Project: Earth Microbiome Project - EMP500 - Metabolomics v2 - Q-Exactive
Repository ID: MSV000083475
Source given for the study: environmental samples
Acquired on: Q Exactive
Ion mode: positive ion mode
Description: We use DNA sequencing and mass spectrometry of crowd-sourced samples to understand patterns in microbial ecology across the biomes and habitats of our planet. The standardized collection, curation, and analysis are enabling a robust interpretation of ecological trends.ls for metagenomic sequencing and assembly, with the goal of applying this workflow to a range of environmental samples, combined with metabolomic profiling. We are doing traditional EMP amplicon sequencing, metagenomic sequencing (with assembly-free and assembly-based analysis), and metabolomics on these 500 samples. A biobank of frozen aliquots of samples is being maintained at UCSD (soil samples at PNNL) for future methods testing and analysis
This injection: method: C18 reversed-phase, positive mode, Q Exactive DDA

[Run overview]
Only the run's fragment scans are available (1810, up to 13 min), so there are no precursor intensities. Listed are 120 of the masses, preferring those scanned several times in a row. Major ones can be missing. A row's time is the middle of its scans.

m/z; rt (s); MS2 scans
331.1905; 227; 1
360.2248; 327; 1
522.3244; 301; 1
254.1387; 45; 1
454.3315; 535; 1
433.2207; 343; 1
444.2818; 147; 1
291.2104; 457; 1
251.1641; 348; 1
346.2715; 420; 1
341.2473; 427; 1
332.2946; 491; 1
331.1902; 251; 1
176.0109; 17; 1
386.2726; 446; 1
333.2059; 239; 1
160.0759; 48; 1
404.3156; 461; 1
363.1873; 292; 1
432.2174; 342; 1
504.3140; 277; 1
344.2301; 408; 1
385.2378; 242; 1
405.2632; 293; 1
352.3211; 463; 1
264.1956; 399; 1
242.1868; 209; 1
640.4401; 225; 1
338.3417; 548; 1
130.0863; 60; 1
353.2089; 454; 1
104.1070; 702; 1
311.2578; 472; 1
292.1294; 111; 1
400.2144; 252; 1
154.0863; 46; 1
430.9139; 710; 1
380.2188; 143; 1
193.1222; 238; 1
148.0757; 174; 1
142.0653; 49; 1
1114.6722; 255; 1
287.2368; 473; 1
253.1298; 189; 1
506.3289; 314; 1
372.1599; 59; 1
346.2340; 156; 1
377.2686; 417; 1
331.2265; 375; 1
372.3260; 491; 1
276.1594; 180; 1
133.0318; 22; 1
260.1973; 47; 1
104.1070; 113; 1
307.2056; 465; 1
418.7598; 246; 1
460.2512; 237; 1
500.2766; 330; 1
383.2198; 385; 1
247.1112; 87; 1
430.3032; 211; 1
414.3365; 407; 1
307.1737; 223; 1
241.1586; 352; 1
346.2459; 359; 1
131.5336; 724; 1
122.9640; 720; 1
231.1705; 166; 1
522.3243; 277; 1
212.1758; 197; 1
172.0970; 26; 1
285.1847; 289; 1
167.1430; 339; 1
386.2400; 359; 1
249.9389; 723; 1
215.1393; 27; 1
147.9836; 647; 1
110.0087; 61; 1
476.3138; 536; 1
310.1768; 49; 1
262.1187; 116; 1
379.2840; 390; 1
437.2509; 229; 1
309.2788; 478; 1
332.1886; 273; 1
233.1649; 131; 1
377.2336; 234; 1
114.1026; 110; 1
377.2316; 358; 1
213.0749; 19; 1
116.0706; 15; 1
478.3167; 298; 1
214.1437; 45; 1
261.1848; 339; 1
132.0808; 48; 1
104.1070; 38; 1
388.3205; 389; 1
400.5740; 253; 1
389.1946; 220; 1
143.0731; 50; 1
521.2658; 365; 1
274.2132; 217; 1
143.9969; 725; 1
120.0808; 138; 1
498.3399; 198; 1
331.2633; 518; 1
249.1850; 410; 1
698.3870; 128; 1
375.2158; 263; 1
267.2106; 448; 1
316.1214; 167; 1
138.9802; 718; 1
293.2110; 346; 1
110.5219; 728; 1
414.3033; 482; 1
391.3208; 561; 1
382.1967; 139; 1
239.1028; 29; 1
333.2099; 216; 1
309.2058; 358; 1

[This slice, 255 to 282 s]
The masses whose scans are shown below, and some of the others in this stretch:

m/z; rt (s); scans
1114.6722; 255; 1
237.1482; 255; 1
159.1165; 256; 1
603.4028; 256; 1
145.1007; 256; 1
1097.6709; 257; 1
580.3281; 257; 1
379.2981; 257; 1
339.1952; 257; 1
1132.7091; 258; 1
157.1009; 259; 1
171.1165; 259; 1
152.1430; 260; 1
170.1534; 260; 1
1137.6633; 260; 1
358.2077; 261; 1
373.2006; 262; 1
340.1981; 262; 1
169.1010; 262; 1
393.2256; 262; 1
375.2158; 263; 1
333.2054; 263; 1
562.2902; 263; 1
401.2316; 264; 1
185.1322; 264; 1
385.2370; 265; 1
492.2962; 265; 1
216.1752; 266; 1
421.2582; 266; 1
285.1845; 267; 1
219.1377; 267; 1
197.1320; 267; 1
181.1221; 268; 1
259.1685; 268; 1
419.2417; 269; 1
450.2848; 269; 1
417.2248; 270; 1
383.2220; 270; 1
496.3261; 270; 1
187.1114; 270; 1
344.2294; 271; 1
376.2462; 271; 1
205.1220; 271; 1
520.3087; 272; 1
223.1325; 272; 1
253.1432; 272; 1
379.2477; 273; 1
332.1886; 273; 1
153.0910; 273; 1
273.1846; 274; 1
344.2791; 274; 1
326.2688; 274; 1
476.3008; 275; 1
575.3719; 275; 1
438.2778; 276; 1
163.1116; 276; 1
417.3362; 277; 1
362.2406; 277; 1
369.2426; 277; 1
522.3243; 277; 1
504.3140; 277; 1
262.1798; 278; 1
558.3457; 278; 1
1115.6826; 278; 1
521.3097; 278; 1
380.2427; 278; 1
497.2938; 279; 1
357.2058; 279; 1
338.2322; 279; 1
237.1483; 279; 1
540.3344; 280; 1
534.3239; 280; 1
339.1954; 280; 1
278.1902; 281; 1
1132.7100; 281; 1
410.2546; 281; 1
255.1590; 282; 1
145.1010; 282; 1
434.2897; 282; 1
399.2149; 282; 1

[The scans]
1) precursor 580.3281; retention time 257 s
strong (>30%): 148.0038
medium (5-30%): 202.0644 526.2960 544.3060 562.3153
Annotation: [M+Na]+ of C29H51NO7S; a weak lead is CC(CCCC(C)C1CCC2C3C(O)CC4CC(O)CCC4(C)C3CC(O)C12C)C(=O)NCCS(=O)(=O)O or something close to it. Estimated probability 0.51.
Fragment ions: m/z 202.0644 C15H8N+; m/z 562.3153 C29H49NNaO6S+ loss of H2O

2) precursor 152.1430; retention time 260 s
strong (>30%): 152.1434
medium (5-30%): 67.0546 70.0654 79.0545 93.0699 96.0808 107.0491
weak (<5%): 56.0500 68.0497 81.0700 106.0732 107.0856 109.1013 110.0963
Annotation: Ion formula C10H18N+; adduct and structure open. Estimated probability 0.99.
Fragment ions: m/z 56.0500 C3H6N+ loss of C7H12; m/z 67.0546 C5H7+ loss of C5H11N; m/z 68.0497 C4H6N+ loss of C6H12; m/z 70.0654 C4H8N+ loss of C6H10; m/z 79.0545 C6H7+ loss of C4H11N; m/z 81.0700 C6H9+ loss of C4H9N; m/z 93.0699 C7H9+ loss of C3H9N; m/z 96.0808 C6H10N+ loss of C4H8; m/z 107.0856 C8H11+ loss of C2H7N; m/z 109.1013 C8H13+ loss of C2H5N; m/z 110.0963 C7H12N+ loss of C3H6; m/z 152.1434 C10H18N+ (precursor)

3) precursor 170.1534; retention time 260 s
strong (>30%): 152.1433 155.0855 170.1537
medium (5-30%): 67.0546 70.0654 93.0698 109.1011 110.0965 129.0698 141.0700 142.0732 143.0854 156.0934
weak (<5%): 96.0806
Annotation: C10H20NO+; most likely C10H19NO as [M+H]+. No structure assigned. Estimated probability 0.96.
Fragment ions: m/z 67.0546 C5H7+; m/z 70.0654 C4H8N+; m/z 93.0698 C7H9+; m/z 96.0806 C6H10N+ loss of C4H10O; m/z 109.1011 C8H13+ loss of C2H7NO; m/z 110.0965 C7H12N+ loss of C3H8O; m/z 152.1433 C10H18N+ loss of H2O; m/z 170.1537 C10H20NO+ (precursor)

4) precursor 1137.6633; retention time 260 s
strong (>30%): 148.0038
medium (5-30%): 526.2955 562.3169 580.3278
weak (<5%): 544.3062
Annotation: Comes out with scan 1, and together they fit one molecule, C29H51NO7S, as [M+Na]+ there and [2M+Na]+ here. That would make the ion C58H102N2NaO14S2+.

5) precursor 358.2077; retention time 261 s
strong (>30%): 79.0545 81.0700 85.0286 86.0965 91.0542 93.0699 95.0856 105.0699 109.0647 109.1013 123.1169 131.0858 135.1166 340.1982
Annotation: Precursor loses H2O to 340.1982. Ranked ion formulas (unconfirmed): C14H32NO9+ 0.65. Under C14H32NO9+: assigned ions: 135.1166 C10H15+, 131.0858 C10H11+, 123.1169 C9H15+, 109.1013 C8H13+, 109.0647 C7H9O+, 105.0699 C8H9+, 95.0856 C7H11+, 93.0699 C7H9+, 91.0542 C7H7+, 86.0965 C5H12N+, 85.0286 C4H5O2+, 81.0700 C6H9+, 79.0545 C6H7+.

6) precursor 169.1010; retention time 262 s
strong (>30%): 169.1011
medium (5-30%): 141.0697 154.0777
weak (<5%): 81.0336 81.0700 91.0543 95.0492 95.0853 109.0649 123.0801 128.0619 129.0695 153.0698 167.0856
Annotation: Ion formula C13H13+; adduct and structure open. Estimated probability 0.99.
Fragment ions: m/z 81.0700 C6H9+ loss of C7H4; m/z 91.0543 C7H7+ loss of C6H6; m/z 129.0695 C10H9+ loss of C3H4; m/z 141.0697 C11H9+ loss of C2H4; m/z 153.0698 C12H9+ loss of CH4; m/z 154.0777 C12H10+•; m/z 169.1011 C13H13+ (precursor)

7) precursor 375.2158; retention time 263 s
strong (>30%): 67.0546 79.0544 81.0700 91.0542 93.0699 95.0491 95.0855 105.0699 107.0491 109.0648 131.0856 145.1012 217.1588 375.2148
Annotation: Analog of Bufarenogin (CC12CCC(O)CC1CCC1C2C(=O)C(O)C2(C)C(c3ccc(=O)oc3)CCC12O); mass difference -42.0106, -C2H2O. So [M+H]+ of C22H30O5. The scaffold is a hypothesis.
Fragment ions: m/z 67.0546 C5H7+; m/z 79.0544 C6H7+; m/z 81.0700 C6H9+; m/z 91.0542 C7H7+; m/z 93.0699 C7H9+; m/z 95.0491 C6H7O+; m/z 95.0855 C7H11+; m/z 105.0699 C8H9+; m/z 107.0491 C7H7O+; m/z 109.0648 C7H9O+; m/z 131.0856 C10H11+; m/z 145.1012 C11H13+; m/z 375.2148 C22H31O5+ (precursor)

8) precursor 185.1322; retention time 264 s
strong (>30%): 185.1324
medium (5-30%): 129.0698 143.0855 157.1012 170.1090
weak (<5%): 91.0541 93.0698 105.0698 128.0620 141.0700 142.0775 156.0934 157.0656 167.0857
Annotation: Ion formula C14H17+; adduct and structure open. Estimated probability 1.00.
Fragment ions: m/z 91.0541 C7H7+ loss of C7H10; m/z 93.0698 C7H9+ loss of C7H8; m/z 105.0698 C8H9+ loss of C6H8; m/z 129.0698 C10H9+ loss of C4H8; m/z 141.0700 C11H9+ loss of C3H8; m/z 142.0775 C11H10+•; m/z 143.0855 C11H11+ loss of C3H6; m/z 157.1012 C12H13+ loss of C2H4; m/z 170.1090 C13H14+•; m/z 185.1324 C14H17+ (precursor)

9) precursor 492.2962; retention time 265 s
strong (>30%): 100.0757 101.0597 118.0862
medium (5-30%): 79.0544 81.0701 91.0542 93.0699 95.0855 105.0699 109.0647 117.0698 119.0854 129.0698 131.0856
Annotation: Ion formula probably C27H42NO7+. Estimated probability 0.78.
Fragment ions: m/z 79.0544 C6H7+; m/z 81.0701 C6H9+; m/z 91.0542 C7H7+; m/z 93.0699 C7H9+; m/z 95.0855 C7H11+; m/z 101.0597 C5H9O2+; m/z 105.0699 C8H9+; m/z 109.0647 C7H9O+; m/z 117.0698 C9H9+; m/z 119.0854 C9H11+; m/z 129.0698 C10H9+; m/z 131.0856 C10H11+

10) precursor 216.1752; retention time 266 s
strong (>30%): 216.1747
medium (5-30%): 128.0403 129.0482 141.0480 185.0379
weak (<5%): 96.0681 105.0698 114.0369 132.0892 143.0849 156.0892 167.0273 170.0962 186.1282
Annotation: Small ions: 105.0698 C8H9+.

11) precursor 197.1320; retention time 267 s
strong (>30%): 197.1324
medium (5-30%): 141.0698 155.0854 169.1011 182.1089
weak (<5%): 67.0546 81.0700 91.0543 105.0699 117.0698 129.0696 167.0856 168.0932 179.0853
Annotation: Ion formula C15H17+; adduct and structure open. Estimated probability 1.00.
Fragment ions: m/z 67.0546 C5H7+; m/z 81.0700 C6H9+; m/z 91.0543 C7H7+; m/z 105.0699 C8H9+ loss of C7H8; m/z 117.0698 C9H9+ loss of C6H8; m/z 129.0696 C10H9+ loss of C5H8; m/z 141.0698 C11H9+ loss of C4H8; m/z 155.0854 C12H11+ loss of C3H6; m/z 167.0856 C13H11+ loss of C2H6; m/z 168.0932 C13H12+•; m/z 169.1011 C13H13+ loss of C2H4; m/z 182.1089 C14H14+•; m/z 197.1324 C15H17+ (precursor)

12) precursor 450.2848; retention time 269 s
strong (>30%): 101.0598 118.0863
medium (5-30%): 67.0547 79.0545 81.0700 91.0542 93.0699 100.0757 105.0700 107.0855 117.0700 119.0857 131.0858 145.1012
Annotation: Ion formula C25H40NO6+; adduct and structure open. Estimated probability 0.99.
Fragment ions: m/z 67.0547 C5H7+; m/z 79.0545 C6H7+; m/z 81.0700 C6H9+; m/z 91.0542 C7H7+; m/z 93.0699 C7H9+; m/z 100.0757 C5H10NO+; m/z 101.0598 C5H9O2+; m/z 105.0700 C8H9+; m/z 107.0855 C8H11+; m/z 117.0700 C9H9+; m/z 118.0863 C5H12NO2+; m/z 119.0857 C9H11+; m/z 131.0858 C10H11+; m/z 145.1012 C11H13+

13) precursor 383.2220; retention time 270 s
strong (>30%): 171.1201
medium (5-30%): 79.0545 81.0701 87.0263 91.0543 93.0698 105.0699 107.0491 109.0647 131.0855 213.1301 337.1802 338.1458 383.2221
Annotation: Precursor loses C2H6O to 337.1802. Small ions: 131.0855 C10H11+, 109.0647 C7H9O+, 107.0491 C7H7O+, 105.0699 C8H9+, 93.0698 C7H9+, 91.0543 C7H7+, 81.0701 C6H9+, 79.0545 C6H7+.

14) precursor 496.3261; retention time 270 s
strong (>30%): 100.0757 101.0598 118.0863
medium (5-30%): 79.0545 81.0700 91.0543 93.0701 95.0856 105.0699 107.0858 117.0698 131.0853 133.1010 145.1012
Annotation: Ion formula probably C27H46NO7+. This scan alone may not settle the call. Estimated probability 0.73.
Fragment ions: m/z 79.0545 C6H7+; m/z 81.0700 C6H9+; m/z 91.0543 C7H7+; m/z 93.0701 C7H9+; m/z 95.0856 C7H11+; m/z 100.0757 C5H10NO+; m/z 101.0598 C5H9O2+; m/z 105.0699 C8H9+; m/z 107.0858 C8H11+; m/z 117.0698 C9H9+; m/z 118.0863 C5H12NO2+; m/z 131.0853 C10H11+; m/z 133.1010 C10H13+; m/z 145.1012 C11H13+

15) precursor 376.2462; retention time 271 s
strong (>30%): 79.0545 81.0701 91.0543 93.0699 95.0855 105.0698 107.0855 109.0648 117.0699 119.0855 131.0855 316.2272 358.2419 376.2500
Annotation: Ion formula C22H34NO4+; adduct and structure open. Estimated probability 0.99.
Fragment ions: m/z 79.0545 C6H7+; m/z 81.0701 C6H9+; m/z 91.0543 C7H7+; m/z 93.0699 C7H9+; m/z 95.0855 C7H11+; m/z 105.0698 C8H9+; m/z 107.0855 C8H11+; m/z 109.0648 C7H9O+; m/z 117.0699 C9H9+; m/z 119.0855 C9H11+; m/z 131.0855 C10H11+; m/z 316.2272 C20H30NO2+ loss of C2H4O2; m/z 376.2500 C22H34NO4+ (precursor)

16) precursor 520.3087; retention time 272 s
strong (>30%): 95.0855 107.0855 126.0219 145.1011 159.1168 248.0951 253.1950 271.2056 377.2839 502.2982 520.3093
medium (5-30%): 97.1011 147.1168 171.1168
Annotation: Formula only (level 4): ion C29H46NO5S+; adduct uncertain.
Fragment ions: m/z 95.0855 C7H11+; m/z 97.1011 C7H13+; m/z 107.0855 C8H11+; m/z 126.0219 C2H8NO3S+; m/z 145.1011 C11H13+; m/z 147.1168 C11H15+; m/z 159.1168 C12H15+; m/z 171.1168 C13H15+; m/z 248.0951 C10H18NO4S+; m/z 253.1950 C19H25+; m/z 271.2056 C19H27O+; m/z 377.2839 C27H37O+; m/z 502.2982 C29H44NO4S+ loss of H2O; m/z 520.3093 C29H46NO5S+ (precursor)

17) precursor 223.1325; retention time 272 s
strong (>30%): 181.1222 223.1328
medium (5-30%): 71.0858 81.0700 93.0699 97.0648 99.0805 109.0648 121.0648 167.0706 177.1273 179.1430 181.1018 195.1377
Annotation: Ion formula C13H19O3+; adduct and structure open. Estimated probability 1.00.
Fragment ions: m/z 71.0858 C5H11+; m/z 81.0700 C6H9+; m/z 93.0699 C7H9+; m/z 97.0648 C6H9O+; m/z 99.0805 C6H11O+; m/z 109.0648 C7H9O+; m/z 121.0648 C8H9O+; m/z 167.0706 C9H11O3+ loss of C4H8; m/z 177.1273 C12H17O+ loss of CH2O2; m/z 179.1430 C12H19O+ loss of CO2; m/z 181.1222 C11H17O2+ loss of C2H2O; m/z 195.1377 C12H19O2+ loss of CO; m/z 223.1328 C13H19O3+ (precursor)

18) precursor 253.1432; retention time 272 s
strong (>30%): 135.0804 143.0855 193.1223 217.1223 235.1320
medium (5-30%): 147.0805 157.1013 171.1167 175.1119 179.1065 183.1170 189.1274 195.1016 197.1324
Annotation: C14H21O4+; most likely C14H20O4 as [M+H]+. No structure assigned. Estimated probability 0.80.
Candidates for C14H20O4 [M+H]+, with the chance of each: CC1CCC2CC(=O)OC3OC4(C)CCC1C23O4, p=13%; other, p=87%
Fragment ions: m/z 135.0804 C9H11O+; m/z 143.0855 C11H11+; m/z 147.0805 C10H11O+; m/z 157.1013 C12H13+; m/z 171.1167 C13H15+; m/z 175.1119 C12H15O+ loss of C2H6O3; m/z 179.1065 C11H15O2+ loss of C3H6O2; m/z 189.1274 C13H17O+ loss of CH2O2 + H2O; m/z 193.1223 C12H17O2+ loss of C2H4O2; m/z 195.1016 C11H15O3+ loss of C3H6O; m/z 217.1223 C14H17O2+ loss of 2 H2O; m/z 235.1320 C14H19O3+ loss of H2O

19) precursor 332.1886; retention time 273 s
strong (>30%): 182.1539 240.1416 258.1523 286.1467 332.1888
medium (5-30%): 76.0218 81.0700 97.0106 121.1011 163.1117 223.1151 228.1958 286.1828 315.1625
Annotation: C16H30NO4S+; most likely C16H29NO4S as [M+H]+. No structure assigned. Estimated probability 0.91.
Candidates for C16H29NO4S [M+H]+, with the chance of each: CCOC(=O)CCCCCCCCCC1NC(C(=O)O)CS1 (in silico), p=20%; other, p=80%
Fragment ions: m/z 76.0218 C2H6NS+; m/z 81.0700 C6H9+; m/z 97.0106 C5H5S+; m/z 121.1011 C9H13+; m/z 163.1117 C11H15O+; m/z 182.1539 C11H20NO+; m/z 223.1151 C13H19OS+; m/z 228.1958 C13H26NO2+; m/z 240.1416 C13H22NOS+ loss of C3H8O3; m/z 258.1523 C13H24NO2S+ loss of C3H6O2; m/z 286.1467 C14H24NO3S+ loss of C2H6O; m/z 286.1828 C15H28NO2S+ loss of CH2O2; m/z 315.1625 C16H27O4S+ loss of NH3; m/z 332.1888 C16H30NO4S+ (precursor)

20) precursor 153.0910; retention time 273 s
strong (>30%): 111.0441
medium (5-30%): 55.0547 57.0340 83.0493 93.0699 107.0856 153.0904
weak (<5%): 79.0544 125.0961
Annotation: C9H13O2+; most likely C9H12O2 as [M+H]+. No structure assigned. Estimated probability 0.81.
Candidates for C9H12O2 [M+H]+, with the chance of each: 2-Isopropyl-1,4-benzenediol, CC(C)c1cc(O)ccc1O, p=5%; 4-butylcyclopent-4-ene-1,3-dione, CCCCC1=CC(=O)CC1=O, p=5%; 3-butylidene-5-methylfuran-2-one, CCCC=C1C=C(C)OC1=O, p=5%; other, p=85%
Fragment ions: m/z 55.0547 C4H7+ loss of C5H6O2; m/z 57.0340 C3H5O+ loss of C6H8O; m/z 79.0544 C6H7+ loss of C3H6O2; m/z 83.0493 C5H7O+ loss of C4H6O; m/z 93.0699 C7H9+ loss of C2H4O2; m/z 107.0856 C8H11+ loss of CH2O2; m/z 111.0441 C6H7O2+ loss of C3H6; m/z 125.0961 C8H13O+ loss of CO; m/z 153.0904 C9H13O2+ (precursor)

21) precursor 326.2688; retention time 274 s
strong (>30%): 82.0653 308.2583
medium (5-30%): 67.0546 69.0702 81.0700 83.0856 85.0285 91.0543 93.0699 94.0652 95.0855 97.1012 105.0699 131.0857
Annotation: Ion formula C19H36NO3+; adduct and structure open. Estimated probability 1.00.
Fragment ions: m/z 67.0546 C5H7+; m/z 69.0702 C5H9+; m/z 81.0700 C6H9+; m/z 82.0653 C5H8N+; m/z 83.0856 C6H11+; m/z 85.0285 C4H5O2+; m/z 91.0543 C7H7+; m/z 93.0699 C7H9+; m/z 94.0652 C6H8N+; m/z 95.0855 C7H11+; m/z 97.1012 C7H13+; m/z 105.0699 C8H9+; m/z 131.0857 C10H11+; m/z 308.2583 C19H34NO2+ loss of H2O

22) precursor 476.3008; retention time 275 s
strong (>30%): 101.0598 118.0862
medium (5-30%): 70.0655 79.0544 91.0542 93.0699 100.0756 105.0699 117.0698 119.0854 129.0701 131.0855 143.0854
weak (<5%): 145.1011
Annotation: Ion formula C27H42NO6+; adduct and structure open. Estimated probability 0.93.
Fragment ions: m/z 70.0655 C4H8N+; m/z 79.0544 C6H7+; m/z 91.0542 C7H7+; m/z 93.0699 C7H9+; m/z 100.0756 C5H10NO+; m/z 101.0598 C5H9O2+; m/z 105.0699 C8H9+; m/z 117.0698 C9H9+; m/z 118.0862 C5H12NO2+; m/z 119.0854 C9H11+; m/z 129.0701 C10H9+; m/z 131.0855 C10H11+; m/z 143.0854 C11H11+; m/z 145.1011 C11H13+

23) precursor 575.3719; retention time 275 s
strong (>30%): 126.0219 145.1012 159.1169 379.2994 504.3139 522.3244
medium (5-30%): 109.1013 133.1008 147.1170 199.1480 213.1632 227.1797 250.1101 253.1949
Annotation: [M+NH4]+ of C29H51NO7S; a weak lead is CC(CCCC(C)C1CCC2C3C(O)CC4CC(O)CCC4(C)C3CC(O)C12C)C(=O)NCCS(=O)(=O)O or something close to it. Estimated probability 0.52.
Candidates for C29H51NO7S [M+NH4]+, with the chance of each: CC(CCCC(C)C1CCC2C3C(O)CC4CC(O)CCC4(C)C3CC(O)C12C)C(=O)NCCS(=O)(=O)O, p=27%; CC(CCCC(C)C1CCC2C3C(O)CC4CC(O)CC(O)C4(C)C3CCC12C)C(=O)NCCS(=O)(=O)O, p=3%; other, p=70%
Fragment ions: m/z 109.1013 C8H13+; m/z 126.0219 C2H8NO3S+; m/z 133.1008 C10H13+; m/z 145.1012 C11H13+; m/z 147.1170 C11H15+; m/z 159.1169 C12H15+; m/z 199.1480 C15H19+; m/z 213.1632 C16H21+; m/z 227.1797 C17H23+; m/z 253.1949 C19H25+; m/z 504.3139 C29H46NO4S+; m/z 522.3244 C29H48NO5S+ loss of 2 H2O + NH3

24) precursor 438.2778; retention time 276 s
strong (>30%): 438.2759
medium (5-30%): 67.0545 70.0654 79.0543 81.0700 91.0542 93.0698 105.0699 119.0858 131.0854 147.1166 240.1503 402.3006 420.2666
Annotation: [M+H]+ of C25H40ClNO3, probably CC12CC(N3CCOCC3)C(O)CC1CCC1C2CCC2(C)C(C(=O)CCl)CCC12. Estimated probability 0.73.
Candidates for C25H40ClNO3 [M+H]+, with the chance of each: CC12CC(N3CCOCC3)C(O)CC1CCC1C2CCC2(C)C(C(=O)CCl)CCC12, p=73%; other, p=27%
Fragment ions: m/z 67.0545 C5H7+; m/z 70.0654 C4H8N+; m/z 79.0543 C6H7+; m/z 81.0700 C6H9+; m/z 91.0542 C7H7+; m/z 93.0698 C7H9+; m/z 105.0699 C8H9+; m/z 119.0858 C9H11+; m/z 131.0854 C10H11+; m/z 147.1166 C11H15+; m/z 240.1503 C17H20O+•; m/z 402.3006 C25H40NO3+ loss of HCl; m/z 420.2666 C25H39ClNO2+ loss of H2O; m/z 438.2759 C25H41ClNO3+ (precursor)

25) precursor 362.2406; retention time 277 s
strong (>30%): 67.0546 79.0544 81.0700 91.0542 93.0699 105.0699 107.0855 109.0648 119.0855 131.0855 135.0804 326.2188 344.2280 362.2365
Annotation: Ion formula C22H33O4+; adduct and structure open. What was isolated is the M+1 isotope of that ion. Estimated probability 0.98.

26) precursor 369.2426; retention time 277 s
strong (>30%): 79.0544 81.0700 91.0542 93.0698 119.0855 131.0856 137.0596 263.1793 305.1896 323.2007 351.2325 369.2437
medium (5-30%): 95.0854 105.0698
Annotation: Ion formula C24H33O3+; adduct and structure open. Estimated probability 1.00.
Fragment ions: m/z 79.0544 C6H7+; m/z 81.0700 C6H9+; m/z 91.0542 C7H7+; m/z 93.0698 C7H9+; m/z 95.0854 C7H11+; m/z 105.0698 C8H9+; m/z 119.0855 C9H11+; m/z 131.0856 C10H11+; m/z 137.0596 C8H9O2+; m/z 263.1793 C20H23+; m/z 305.1896 C22H25O+; m/z 323.2007 C22H27O2+ loss of C2H6O; m/z 351.2325 C24H31O2+ loss of H2O; m/z 369.2437 C24H33O3+ (precursor)

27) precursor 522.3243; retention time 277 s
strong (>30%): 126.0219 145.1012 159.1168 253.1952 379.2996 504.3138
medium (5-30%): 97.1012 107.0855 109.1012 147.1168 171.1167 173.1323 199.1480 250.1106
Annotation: Comes out with scan 23, and the two masses fit one molecule, C29H51NO7S, as [M+NH4]+ there and [M+H-2H2O]+ here. That would make the ion C29H48NO5S+.
Fragment ions: m/z 107.0855 C8H11+; m/z 109.1012 C8H13+; m/z 126.0219 C2H8NO3S+; m/z 145.1012 C11H13+; m/z 147.1168 C11H15+; m/z 159.1168 C12H15+; m/z 171.1167 C13H15+; m/z 173.1323 C13H17+; m/z 199.1480 C15H19+; m/z 250.1106 C10H20NO4S+; m/z 253.1952 C19H25+; m/z 379.2996 C27H39O+; m/z 504.3138 C29H46NO4S+ loss of H2O

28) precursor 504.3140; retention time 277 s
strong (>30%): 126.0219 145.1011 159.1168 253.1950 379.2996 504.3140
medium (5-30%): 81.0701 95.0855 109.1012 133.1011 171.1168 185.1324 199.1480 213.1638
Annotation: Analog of FA 22:6 amide of taurine; mass difference +68.0626, +C5H8. Ion C29H46NO4S+, neutral C29H45NO4S. The link is tentative.
Fragment ions: m/z 95.0855 C7H11+; m/z 109.1012 C8H13+; m/z 126.0219 C2H8NO3S+; m/z 133.1011 C10H13+; m/z 145.1011 C11H13+; m/z 159.1168 C12H15+; m/z 171.1168 C13H15+; m/z 185.1324 C14H17+; m/z 199.1480 C15H19+; m/z 213.1638 C16H21+; m/z 253.1950 C19H25+; m/z 379.2996 C27H39O+; m/z 504.3140 C29H46NO4S+ (precursor)

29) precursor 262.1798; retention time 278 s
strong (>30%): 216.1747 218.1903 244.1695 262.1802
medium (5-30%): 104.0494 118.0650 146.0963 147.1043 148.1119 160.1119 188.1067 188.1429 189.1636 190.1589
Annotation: Ion formula C16H24NO2+; adduct and structure open. Estimated probability 0.99.
Fragment ions: m/z 104.0494 C7H6N+; m/z 118.0650 C8H8N+; m/z 146.0963 C10H12N+; m/z 147.1043 C10H13N+•; m/z 148.1119 C10H14N+; m/z 160.1119 C11H14N+; m/z 188.1067 C12H14NO+ loss of C4H10O; m/z 188.1429 C13H18N+ loss of C3H6O2; m/z 189.1636 C14H21+ loss of C2H3NO2; m/z 190.1589 C13H20N+ loss of C3H4O2; m/z 216.1747 C15H22N+ loss of CH2O2; m/z 218.1903 C15H24N+ loss of CO2; m/z 244.1695 C16H22NO+ loss of H2O; m/z 262.1802 C16H24NO2+ (precursor)

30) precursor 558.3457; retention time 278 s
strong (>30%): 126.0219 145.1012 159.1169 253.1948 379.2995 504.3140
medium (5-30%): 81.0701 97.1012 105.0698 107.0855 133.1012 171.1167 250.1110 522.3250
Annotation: Comes out with scan 23, and together they fit one molecule, C29H51NO7S, as [M+NH4]+ there and [M+H]+ here. So this ion is probably C29H52NO7S+.
Fragment ions: m/z 81.0701 C6H9+; m/z 97.1012 C7H13+; m/z 105.0698 C8H9+; m/z 107.0855 C8H11+; m/z 126.0219 C2H8NO3S+; m/z 133.1012 C10H13+; m/z 145.1012 C11H13+; m/z 159.1169 C12H15+; m/z 171.1167 C13H15+; m/z 250.1110 C10H20NO4S+; m/z 253.1948 C19H25+; m/z 379.2995 C27H39O+; m/z 504.3140 C29H46NO4S+ loss of 3 H2O; m/z 522.3250 C29H48NO5S+ loss of 2 H2O

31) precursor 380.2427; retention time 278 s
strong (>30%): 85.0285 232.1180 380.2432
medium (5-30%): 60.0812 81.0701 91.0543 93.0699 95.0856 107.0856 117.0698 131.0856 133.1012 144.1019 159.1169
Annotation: acylcarnitine; CAR 14:4;O; C21H33NO5; [M+H]+.
Fragment ions: m/z 60.0812 C3H10N+; m/z 81.0701 C6H9+; m/z 85.0285 C4H5O2+; m/z 91.0543 C7H7+; m/z 93.0699 C7H9+; m/z 95.0856 C7H11+; m/z 107.0856 C8H11+; m/z 117.0698 C9H9+; m/z 131.0856 C10H11+; m/z 133.1012 C10H13+; m/z 144.1019 C7H14NO2+; m/z 159.1169 C12H15+; m/z 232.1180 C10H18NO5+; m/z 380.2432 C21H34NO5+ (precursor)

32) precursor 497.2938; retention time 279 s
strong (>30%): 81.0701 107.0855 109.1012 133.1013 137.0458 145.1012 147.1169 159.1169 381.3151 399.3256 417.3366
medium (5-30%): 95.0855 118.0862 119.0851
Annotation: Ion formula C27H45O6S+; adduct and structure open. Estimated probability 1.00.
Fragment ions: m/z 81.0701 C6H9+; m/z 95.0855 C7H11+; m/z 107.0855 C8H11+; m/z 109.1012 C8H13+; m/z 119.0851 C9H11+; m/z 133.1013 C10H13+; m/z 145.1012 C11H13+; m/z 147.1169 C11H15+; m/z 159.1169 C12H15+; m/z 399.3256 C27H43O2+ loss of H2O4S; m/z 417.3366 C27H45O3+ loss of SO3

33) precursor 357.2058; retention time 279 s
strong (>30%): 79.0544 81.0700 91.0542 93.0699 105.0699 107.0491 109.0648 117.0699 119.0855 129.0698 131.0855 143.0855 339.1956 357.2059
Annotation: Ion formula C22H29O4+; adduct and structure open. Estimated probability 0.94.
Fragment ions: m/z 79.0544 C6H7+; m/z 81.0700 C6H9+; m/z 91.0542 C7H7+; m/z 93.0699 C7H9+; m/z 105.0699 C8H9+; m/z 107.0491 C7H7O+; m/z 109.0648 C7H9O+; m/z 117.0699 C9H9+; m/z 119.0855 C9H11+; m/z 129.0698 C10H9+; m/z 131.0855 C10H11+; m/z 143.0855 C11H11+; m/z 339.1956 C22H27O3+ loss of H2O; m/z 357.2059 C22H29O4+ (precursor)

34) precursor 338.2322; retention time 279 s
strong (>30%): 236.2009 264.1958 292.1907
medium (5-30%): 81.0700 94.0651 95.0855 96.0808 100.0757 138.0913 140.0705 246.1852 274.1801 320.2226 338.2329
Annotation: Ion formula C19H32NO4+; adduct and structure open. Estimated probability 0.97.
Fragment ions: m/z 81.0700 C6H9+; m/z 94.0651 C6H8N+; m/z 95.0855 C7H11+; m/z 96.0808 C6H10N+; m/z 100.0757 C5H10NO+; m/z 138.0913 C8H12NO+; m/z 140.0705 C7H10NO2+; m/z 236.2009 C15H26NO+; m/z 246.1852 C16H24NO+ loss of C3H8O3; m/z 264.1958 C16H26NO2+ loss of C3H6O2; m/z 274.1801 C17H24NO2+; m/z 292.1907 C17H26NO3+ loss of C2H6O; m/z 320.2226 C19H30NO3+ loss of H2O; m/z 338.2329 C19H32NO4+ (precursor)

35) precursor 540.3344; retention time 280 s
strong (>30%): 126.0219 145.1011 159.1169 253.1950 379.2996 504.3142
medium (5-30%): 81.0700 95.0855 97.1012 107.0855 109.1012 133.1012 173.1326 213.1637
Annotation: Elutes with scan 23, and the two masses fit one molecule, C29H51NO7S, as [M+NH4]+ there and [M+H-H2O]+ here. The ion is then C29H50NO6S+.
Fragment ions: m/z 81.0700 C6H9+; m/z 95.0855 C7H11+; m/z 97.1012 C7H13+; m/z 107.0855 C8H11+; m/z 109.1012 C8H13+; m/z 126.0219 C2H8NO3S+; m/z 133.1012 C10H13+; m/z 145.1011 C11H13+; m/z 159.1169 C12H15+; m/z 173.1326 C13H17+; m/z 213.1637 C16H21+; m/z 253.1950 C19H25+; m/z 379.2996 C27H39O+

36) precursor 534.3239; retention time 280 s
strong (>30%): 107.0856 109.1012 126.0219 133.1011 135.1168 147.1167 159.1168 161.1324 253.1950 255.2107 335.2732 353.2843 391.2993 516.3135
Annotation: Precursor loses H2O to 516.3135. Ranked ion formulas (unconfirmed): C30H48NO5S+ 0.87. Under C30H48NO5S+: fragments: 516.3135 C30H46NO4S+, 391.2993 C28H39O+, 353.2843 C25H37O+, 335.2732 C25H35+, 255.2107 C19H27+, 253.1950 C19H25+, 161.1324 C12H17+, 159.1168 C12H15+, 147.1167 C11H15+, 135.1168 C10H15+, 133.1011 C10H13+, 126.0219 C2H8NO3S+, 109.1012 C8H13+, 107.0856 C8H11+.

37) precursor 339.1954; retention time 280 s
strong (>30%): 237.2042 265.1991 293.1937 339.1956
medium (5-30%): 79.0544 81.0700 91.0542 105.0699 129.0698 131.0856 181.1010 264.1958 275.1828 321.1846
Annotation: Ion formula probably C22H27O3+.

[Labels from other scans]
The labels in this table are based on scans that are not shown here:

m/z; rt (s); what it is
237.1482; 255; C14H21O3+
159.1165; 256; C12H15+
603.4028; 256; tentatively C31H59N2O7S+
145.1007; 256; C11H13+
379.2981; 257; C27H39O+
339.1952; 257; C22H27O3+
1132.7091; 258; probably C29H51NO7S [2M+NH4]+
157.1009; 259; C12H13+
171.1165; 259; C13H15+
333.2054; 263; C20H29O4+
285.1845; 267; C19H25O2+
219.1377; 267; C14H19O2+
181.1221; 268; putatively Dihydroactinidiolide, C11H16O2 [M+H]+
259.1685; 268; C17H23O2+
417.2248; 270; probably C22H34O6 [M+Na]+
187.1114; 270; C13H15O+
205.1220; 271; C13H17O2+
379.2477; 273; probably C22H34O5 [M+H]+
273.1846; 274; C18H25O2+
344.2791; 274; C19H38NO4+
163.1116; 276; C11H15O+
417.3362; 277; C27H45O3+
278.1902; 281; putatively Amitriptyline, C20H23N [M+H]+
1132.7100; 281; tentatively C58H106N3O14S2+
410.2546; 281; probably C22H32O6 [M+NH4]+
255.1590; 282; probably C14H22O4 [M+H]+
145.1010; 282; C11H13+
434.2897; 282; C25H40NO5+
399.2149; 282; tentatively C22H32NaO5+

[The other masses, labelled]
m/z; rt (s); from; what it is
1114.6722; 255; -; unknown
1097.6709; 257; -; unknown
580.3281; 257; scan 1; tentatively CC(CCCC(C)C1CCC2C3C(O)CC4CC(O)CCC4(C)C3CC(O)C12C)C(=O)NCCS(=O)(=O)O or an isomer, C29H51NO7S [M+Na]+
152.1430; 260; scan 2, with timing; probably [M+H-H2O]+ of the molecule that gives 170.1534 (C10H19NO)
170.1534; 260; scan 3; probably C10H19NO [M+H]+
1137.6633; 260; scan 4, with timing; probably [2M+Na]+ of the molecule that gives 580.3281 (C29H51NO7S)
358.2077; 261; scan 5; unknown
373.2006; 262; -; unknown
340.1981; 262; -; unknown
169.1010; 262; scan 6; C13H13+
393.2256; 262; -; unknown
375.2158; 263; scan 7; probably C22H30O5 [M+H]+
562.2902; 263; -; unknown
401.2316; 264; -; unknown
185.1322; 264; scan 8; C14H17+
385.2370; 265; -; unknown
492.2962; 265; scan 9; tentatively C27H42NO7+
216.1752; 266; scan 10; unknown
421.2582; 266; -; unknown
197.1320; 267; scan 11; C15H17+
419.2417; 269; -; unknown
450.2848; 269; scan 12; C25H40NO6+
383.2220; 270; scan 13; unknown
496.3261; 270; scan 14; tentatively C27H46NO7+
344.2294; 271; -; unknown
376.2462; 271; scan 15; C22H34NO4+
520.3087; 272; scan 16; C29H46NO5S+
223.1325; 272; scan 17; C13H19O3+
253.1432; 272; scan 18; probably C14H20O4 [M+H]+
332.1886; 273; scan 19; probably C16H29NO4S [M+H]+
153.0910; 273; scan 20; probably C9H12O2 [M+H]+
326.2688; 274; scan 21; C19H36NO3+
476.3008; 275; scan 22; C27H42NO6+
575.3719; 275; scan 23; tentatively CC(CCCC(C)C1CCC2C3C(O)CC4CC(O)CCC4(C)C3CC(O)C12C)C(=O)NCCS(=O)(=O)O or an isomer, C29H51NO7S [M+NH4]+
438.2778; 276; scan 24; likely CC12CC(N3CCOCC3)C(O)CC1CCC1C2CCC2(C)C(C(=O)CCl)CCC12, C25H40ClNO3 [M+H]+
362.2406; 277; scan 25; perhaps an isotope peak of C22H33O4+
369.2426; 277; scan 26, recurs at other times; C24H33O3+ (perhaps background, or a peak's tail)
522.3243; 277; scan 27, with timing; probably [M+H-2H2O]+ of the molecule that gives 575.3719 (C29H51NO7S)
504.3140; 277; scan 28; C29H46NO4S+
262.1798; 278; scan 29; C16H24NO2+
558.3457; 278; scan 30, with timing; probably [M+H]+ of the molecule that gives 575.3719 (C29H51NO7S)
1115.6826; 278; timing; probably [2M+H]+ of the molecule that gives 575.3719 (C29H51NO7S)
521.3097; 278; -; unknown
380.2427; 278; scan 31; CAR 14:4;O, C21H33NO5 [M+H]+
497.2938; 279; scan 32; C27H45O6S+
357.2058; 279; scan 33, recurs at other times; C22H29O4+ (perhaps background, or a peak's tail)
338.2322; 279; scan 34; C19H32NO4+
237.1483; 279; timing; probably [M+H-H2O]+ of the molecule that gives 255.1590 (C14H22O4)
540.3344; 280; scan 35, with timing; probably [M+H-H2O]+ of the molecule that gives 575.3719 (C29H51NO7S)
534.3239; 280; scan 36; unknown
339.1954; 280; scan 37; tentatively C22H27O3+

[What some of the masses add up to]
- At 257 s, 2 masses probably come from one molecule, tentatively CC(CCCC(C)C1CCC2C3C(O)CC4CC(O)CCC4(C)C3CC(O)C12C)C(=O)NCCS(=O)(=O)O or an isomer (C29H51NO7S): 580.3281 [M+Na]+ and 1137.6633 [2M+Na]+.
- At 260 s, 2 masses probably come from one molecule, C10H19NO: 170.1534 [M+H]+ and 152.1430 [M+H-H2O]+.
- At 275 s, 5 masses probably come from one molecule, tentatively CC(CCCC(C)C1CCC2C3C(O)CC4CC(O)CCC4(C)C3CC(O)C12C)C(=O)NCCS(=O)(=O)O or an isomer (C29H51NO7S): 575.3719 [M+NH4]+, 558.3457 [M+H]+, 540.3344 [M+H-H2O]+, 522.3243 [M+H-2H2O]+ and 1115.6826 [2M+H]+.
- At 282 s, 2 masses probably come from one molecule, C14H22O4: 255.1590 [M+H]+ and 237.1483 [M+H-H2O]+.